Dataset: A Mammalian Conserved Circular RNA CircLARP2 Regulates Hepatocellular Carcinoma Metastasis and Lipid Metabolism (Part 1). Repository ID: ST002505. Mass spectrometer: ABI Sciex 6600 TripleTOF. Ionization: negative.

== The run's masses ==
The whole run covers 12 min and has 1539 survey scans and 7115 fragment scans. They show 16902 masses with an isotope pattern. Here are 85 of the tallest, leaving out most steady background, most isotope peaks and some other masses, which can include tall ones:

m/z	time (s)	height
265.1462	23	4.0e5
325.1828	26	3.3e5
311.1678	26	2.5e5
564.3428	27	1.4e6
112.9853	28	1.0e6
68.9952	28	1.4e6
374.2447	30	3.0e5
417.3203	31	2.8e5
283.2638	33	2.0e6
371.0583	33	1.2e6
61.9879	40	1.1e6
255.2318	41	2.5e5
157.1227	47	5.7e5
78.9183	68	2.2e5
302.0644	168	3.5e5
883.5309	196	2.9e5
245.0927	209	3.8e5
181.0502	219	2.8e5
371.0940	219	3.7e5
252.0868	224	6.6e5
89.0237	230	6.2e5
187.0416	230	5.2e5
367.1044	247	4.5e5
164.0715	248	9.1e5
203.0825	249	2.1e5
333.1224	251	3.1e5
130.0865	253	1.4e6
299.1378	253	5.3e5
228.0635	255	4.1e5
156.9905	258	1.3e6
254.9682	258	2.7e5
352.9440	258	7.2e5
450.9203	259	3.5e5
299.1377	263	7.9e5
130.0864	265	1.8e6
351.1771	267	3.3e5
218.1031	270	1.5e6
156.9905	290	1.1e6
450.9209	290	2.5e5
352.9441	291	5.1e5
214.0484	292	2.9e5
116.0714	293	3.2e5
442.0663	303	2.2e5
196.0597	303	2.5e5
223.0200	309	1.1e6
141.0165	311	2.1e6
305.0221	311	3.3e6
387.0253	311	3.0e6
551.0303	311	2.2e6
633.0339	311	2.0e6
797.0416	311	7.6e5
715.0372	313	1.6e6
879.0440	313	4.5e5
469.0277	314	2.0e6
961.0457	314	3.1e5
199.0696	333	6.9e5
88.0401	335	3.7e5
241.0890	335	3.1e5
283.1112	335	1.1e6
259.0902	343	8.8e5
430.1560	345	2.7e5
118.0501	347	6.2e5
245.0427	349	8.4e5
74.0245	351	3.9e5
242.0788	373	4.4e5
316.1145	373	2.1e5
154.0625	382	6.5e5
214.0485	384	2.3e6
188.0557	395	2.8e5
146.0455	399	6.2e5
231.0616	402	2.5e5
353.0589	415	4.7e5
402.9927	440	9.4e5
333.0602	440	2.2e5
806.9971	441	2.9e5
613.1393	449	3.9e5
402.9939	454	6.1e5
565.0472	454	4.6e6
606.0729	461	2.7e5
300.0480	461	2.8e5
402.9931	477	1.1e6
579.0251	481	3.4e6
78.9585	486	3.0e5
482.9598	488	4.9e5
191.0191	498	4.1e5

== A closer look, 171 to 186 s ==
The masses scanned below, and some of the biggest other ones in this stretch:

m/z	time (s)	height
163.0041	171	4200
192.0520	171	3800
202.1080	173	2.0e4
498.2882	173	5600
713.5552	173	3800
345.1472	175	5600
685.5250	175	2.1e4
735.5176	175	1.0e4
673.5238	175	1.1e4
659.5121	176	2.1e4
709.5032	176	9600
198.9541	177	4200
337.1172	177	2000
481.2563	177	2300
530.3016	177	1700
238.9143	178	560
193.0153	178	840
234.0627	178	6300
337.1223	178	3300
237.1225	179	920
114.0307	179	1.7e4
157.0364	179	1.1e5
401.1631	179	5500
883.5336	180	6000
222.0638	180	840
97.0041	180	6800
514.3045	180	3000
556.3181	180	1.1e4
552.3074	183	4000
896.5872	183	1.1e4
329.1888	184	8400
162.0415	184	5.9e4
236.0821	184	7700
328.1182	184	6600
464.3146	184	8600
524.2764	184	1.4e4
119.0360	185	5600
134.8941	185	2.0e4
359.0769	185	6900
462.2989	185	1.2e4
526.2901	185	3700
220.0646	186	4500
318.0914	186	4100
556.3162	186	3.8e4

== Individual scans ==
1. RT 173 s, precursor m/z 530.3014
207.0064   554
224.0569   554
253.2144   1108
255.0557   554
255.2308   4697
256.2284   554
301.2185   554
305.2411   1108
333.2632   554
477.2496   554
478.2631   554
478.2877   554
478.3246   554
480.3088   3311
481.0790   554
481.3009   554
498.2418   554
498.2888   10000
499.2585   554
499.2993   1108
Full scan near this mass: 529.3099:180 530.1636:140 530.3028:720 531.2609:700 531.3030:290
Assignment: The ion is C24H50ClNO7P-. A better scan would help confirm this.

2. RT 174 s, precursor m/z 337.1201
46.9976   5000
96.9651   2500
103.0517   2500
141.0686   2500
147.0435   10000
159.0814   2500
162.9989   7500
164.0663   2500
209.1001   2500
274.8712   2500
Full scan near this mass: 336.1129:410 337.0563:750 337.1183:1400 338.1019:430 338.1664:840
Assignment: Best ion formula, uncertain: C16H21N2O4S-. A better scan would help confirm this. The spectrum may be mixed.

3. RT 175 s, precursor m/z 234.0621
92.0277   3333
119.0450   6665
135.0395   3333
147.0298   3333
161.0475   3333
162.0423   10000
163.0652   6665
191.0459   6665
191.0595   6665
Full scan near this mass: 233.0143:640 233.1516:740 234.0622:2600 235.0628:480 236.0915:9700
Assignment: The ion is C9H8N5O3-. A better scan would help confirm this.

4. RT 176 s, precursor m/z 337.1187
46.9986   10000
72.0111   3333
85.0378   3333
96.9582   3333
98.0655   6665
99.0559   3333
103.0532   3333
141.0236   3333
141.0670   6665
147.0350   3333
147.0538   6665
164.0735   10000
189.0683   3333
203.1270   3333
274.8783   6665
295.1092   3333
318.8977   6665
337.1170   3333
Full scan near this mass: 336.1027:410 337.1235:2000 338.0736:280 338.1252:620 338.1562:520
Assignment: Best ion formula, uncertain: C19H17N2O4-. A better scan would help confirm this. Much of the strong signal is not assigned to this ion.

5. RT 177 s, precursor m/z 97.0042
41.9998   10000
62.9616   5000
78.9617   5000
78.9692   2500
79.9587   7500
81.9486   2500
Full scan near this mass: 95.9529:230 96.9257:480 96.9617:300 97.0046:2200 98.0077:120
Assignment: Likely inorganic or metal-containing ion. (p = 0.80)

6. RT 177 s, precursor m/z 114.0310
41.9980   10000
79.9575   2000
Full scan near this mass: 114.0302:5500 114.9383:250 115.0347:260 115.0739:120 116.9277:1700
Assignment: The ion is C3H4N3O2-. A better scan would help confirm this. (p = 0.98).
Chance of each structure for C3H5N3O2 [M-H]-:
  1-Aminohydantoin, NN1CC(=O)NC1=O 0.14
  something else 0.86
Fragment ions:
  m/z 41.9980 CNO- (C2H4N2O lost)

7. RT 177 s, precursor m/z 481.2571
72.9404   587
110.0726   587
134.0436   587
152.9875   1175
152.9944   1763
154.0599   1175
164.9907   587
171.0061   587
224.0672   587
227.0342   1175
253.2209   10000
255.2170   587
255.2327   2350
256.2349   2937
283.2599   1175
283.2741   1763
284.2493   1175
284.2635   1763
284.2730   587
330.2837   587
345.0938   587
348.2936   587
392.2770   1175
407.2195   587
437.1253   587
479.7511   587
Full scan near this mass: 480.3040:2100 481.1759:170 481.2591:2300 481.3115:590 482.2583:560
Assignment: The ion is C22H42O9P-.

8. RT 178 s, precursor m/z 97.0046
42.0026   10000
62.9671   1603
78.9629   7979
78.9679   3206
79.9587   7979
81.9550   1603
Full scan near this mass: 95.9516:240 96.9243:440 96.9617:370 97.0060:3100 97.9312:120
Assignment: Likely inorganic or metal-containing ion. (p = 0.80)

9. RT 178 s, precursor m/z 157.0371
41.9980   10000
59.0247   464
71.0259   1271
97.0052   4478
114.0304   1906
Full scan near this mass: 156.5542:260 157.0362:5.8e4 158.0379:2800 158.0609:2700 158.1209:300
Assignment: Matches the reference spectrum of Allantoin. Formula C4H6N4O3, ion [M-H]-, structure N(C(N)=O)C1NC(=O)NC1=O.
Fragment ions:
  m/z 114.0304 C3H4N3O2- (HNCO lost)
  m/z 97.0052 C3HN2O2- (CH4N2O lost)
  m/z 71.0259 C2H3N2O- (C2H2N2O2 lost)
  m/z 41.9980 CNO- cyanate

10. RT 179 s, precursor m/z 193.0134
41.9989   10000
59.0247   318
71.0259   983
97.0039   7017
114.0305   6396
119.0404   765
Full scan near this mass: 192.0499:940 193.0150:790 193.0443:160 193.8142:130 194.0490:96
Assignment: [M+Cl]- of C4H6N4O3, probably Allantoin, NC(=O)NC1N=C(O)N=C1O. (p = 0.89). Likely class: Azoles.
Chance of each structure for C4H6N4O3 [M+Cl]-:
  Allantoin, NC(=O)NC1N=C(O)N=C1O 0.89
  something else 0.11
Fragment ions:
  m/z 114.0305 C3H4N3O2- (CH2ClNO lost)
  m/z 97.0039 C3HN2O2- (CH5ClN2O lost)
  m/z 71.0259 C2H3N2O-
  m/z 41.9989 CNO- cyanate

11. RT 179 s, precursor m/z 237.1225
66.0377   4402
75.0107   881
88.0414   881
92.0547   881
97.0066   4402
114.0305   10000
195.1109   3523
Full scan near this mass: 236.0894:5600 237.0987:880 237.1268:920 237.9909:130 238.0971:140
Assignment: Neutral losses: C2H2O to 195.1109. Fragments with one fitting formula: 88.0414 C3H6NO2-.

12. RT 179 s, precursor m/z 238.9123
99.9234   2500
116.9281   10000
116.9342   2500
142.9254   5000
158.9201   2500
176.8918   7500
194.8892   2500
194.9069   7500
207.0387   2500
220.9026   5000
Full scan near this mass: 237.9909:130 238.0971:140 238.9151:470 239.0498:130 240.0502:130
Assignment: Likely inorganic or metal-containing ion. (p = 0.65) The spectrum may be mixed.

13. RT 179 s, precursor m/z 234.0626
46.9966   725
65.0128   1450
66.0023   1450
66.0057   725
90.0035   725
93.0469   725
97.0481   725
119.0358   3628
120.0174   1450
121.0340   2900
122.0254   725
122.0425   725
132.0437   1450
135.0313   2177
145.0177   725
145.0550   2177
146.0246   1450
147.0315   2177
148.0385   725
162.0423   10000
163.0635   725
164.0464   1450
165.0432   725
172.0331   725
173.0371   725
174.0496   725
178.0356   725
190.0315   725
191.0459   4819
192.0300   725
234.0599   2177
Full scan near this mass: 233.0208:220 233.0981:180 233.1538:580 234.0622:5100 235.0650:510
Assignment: Likely formula C9H9N5O3 ([M-H]-, ion C9H8N5O3-). (p = 0.80).
Chance of each structure for C9H9N5O3 [M-H]-:
  2-amino-6-(1-hydroxy-2-oxopropyl)-3H-pteridin-4-one, CC(=O)C(O)c1cnc2nc(N)[nH]c(=O)c2n1 0.14
  CC(=O)C(=O)C1=Nc2c(nc(N)[nH]c2=O)NC1 0.09
  2-amino-6-[(Z)-1,2-dihydroxyprop-1-enyl]-3H-pteridin-4-one, CC(O)=C(O)c1cnc2nc(N)[nH]c(=O)c2n1 0.06
  something else 0.71
Fragment ions:
  m/z 178.0356 C6H4N5O2- (C3H4O lost)
  m/z 163.0635 C7H7N4O- (C2HNO2 lost)
  m/z 162.0423 C6H4N5O- (C3H4O2 lost)
  m/z 135.0313 C5H3N4O- (C4H5NO2 lost)
  m/z 122.0254 C6H4NO2-
  m/z 119.0358 C5H3N4-
  m/z 93.0469 C5H5N2-

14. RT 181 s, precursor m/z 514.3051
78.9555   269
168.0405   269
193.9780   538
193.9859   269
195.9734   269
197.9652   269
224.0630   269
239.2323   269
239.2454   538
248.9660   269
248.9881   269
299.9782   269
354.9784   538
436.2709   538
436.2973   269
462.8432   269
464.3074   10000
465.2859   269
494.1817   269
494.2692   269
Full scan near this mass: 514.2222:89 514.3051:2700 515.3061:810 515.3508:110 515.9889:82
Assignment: Best ion formula, uncertain: C24H50ClNO6P-. A better scan would help confirm this.

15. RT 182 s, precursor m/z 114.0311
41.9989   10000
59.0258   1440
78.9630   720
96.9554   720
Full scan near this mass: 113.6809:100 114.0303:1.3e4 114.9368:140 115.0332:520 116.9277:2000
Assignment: Elutes with scan 9, whose fragments include this mass, so it may be a piece formed before the scan. Going by this scan only: The ion is C3H4N3O2-. (p = 0.99).
Chance of each structure for C3H5N3O2 [M-H]-:
  1-Aminohydantoin, NN1CC(=O)NC1=O 0.16
  something else 0.84
Fragment ions:
  m/z 41.9989 CNO- (C2H4N2O lost)

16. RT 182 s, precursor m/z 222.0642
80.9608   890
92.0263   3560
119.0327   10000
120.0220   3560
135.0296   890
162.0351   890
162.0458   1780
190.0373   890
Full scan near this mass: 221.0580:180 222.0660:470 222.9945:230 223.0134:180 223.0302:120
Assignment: Best ion formula, uncertain: C8H8N5O3-. (p = 0.68).
Fragment ions:
  m/z 190.0373 C7H4N5O2- (CH4O lost)
  m/z 92.0263 C4H2N3-

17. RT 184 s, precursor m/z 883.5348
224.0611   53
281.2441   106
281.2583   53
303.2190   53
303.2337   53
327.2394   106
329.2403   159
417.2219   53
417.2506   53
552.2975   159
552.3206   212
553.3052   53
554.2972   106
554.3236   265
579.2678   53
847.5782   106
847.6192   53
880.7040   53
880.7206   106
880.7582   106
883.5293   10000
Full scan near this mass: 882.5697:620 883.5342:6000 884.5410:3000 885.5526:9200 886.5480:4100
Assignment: Likely formula C47H81O13P ([M-H]-, ion C47H80O13P-). (p = 0.71).
Fragment ions:
  m/z 883.5293 C47H80O13P- precursor
  m/z 553.3052 C29H45O10-
  m/z 417.2506 C21H37O8-
  m/z 303.2337 C20H31O2-
  m/z 303.2190 C16H31O5-

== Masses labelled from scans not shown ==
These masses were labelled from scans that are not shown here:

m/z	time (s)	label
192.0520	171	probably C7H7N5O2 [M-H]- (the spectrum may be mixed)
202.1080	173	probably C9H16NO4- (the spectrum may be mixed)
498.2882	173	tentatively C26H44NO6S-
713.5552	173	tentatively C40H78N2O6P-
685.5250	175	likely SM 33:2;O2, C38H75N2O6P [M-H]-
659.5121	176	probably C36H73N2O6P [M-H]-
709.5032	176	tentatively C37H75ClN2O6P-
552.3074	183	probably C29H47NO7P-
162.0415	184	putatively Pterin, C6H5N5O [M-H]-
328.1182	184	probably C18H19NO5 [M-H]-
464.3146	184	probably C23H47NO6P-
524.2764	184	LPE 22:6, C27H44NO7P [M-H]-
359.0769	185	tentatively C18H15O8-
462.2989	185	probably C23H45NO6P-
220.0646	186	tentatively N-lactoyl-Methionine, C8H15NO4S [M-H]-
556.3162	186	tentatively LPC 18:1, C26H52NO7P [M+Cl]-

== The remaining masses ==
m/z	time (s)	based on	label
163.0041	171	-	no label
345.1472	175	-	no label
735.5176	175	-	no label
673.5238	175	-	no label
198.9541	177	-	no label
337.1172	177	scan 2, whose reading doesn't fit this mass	no label
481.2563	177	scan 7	probably C22H42O9P-
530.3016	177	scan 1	probably C24H50ClNO7P-
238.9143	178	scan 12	probably an inorganic or metal-containing ion
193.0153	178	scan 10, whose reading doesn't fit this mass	no label
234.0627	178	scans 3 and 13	probably C9H9N5O3 [M-H]-
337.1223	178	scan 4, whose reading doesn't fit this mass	no label
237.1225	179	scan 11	no label
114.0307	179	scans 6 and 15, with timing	C3H4N3O2-, probably an in-source fragment of the molecule that gives 157.0364 (putatively Allantoin)
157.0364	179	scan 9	putatively Allantoin, C4H6N4O3 [M-H]-
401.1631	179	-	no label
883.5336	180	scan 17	probably C47H81O13P [M-H]-
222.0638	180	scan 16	tentatively C8H8N5O3-
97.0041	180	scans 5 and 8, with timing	probably an in-source fragment of the molecule that gives 157.0364 (putatively Allantoin)
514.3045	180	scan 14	tentatively C24H50ClNO6P-
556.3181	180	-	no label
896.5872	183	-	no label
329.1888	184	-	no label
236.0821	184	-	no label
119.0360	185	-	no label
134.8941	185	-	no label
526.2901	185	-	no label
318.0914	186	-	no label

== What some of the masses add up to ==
- At 179 s, 3 masses probably come from one molecule, putatively Allantoin (C4H6N4O3): 157.0364 [M-H]-, 97.0041 fragment and 114.0307 fragment.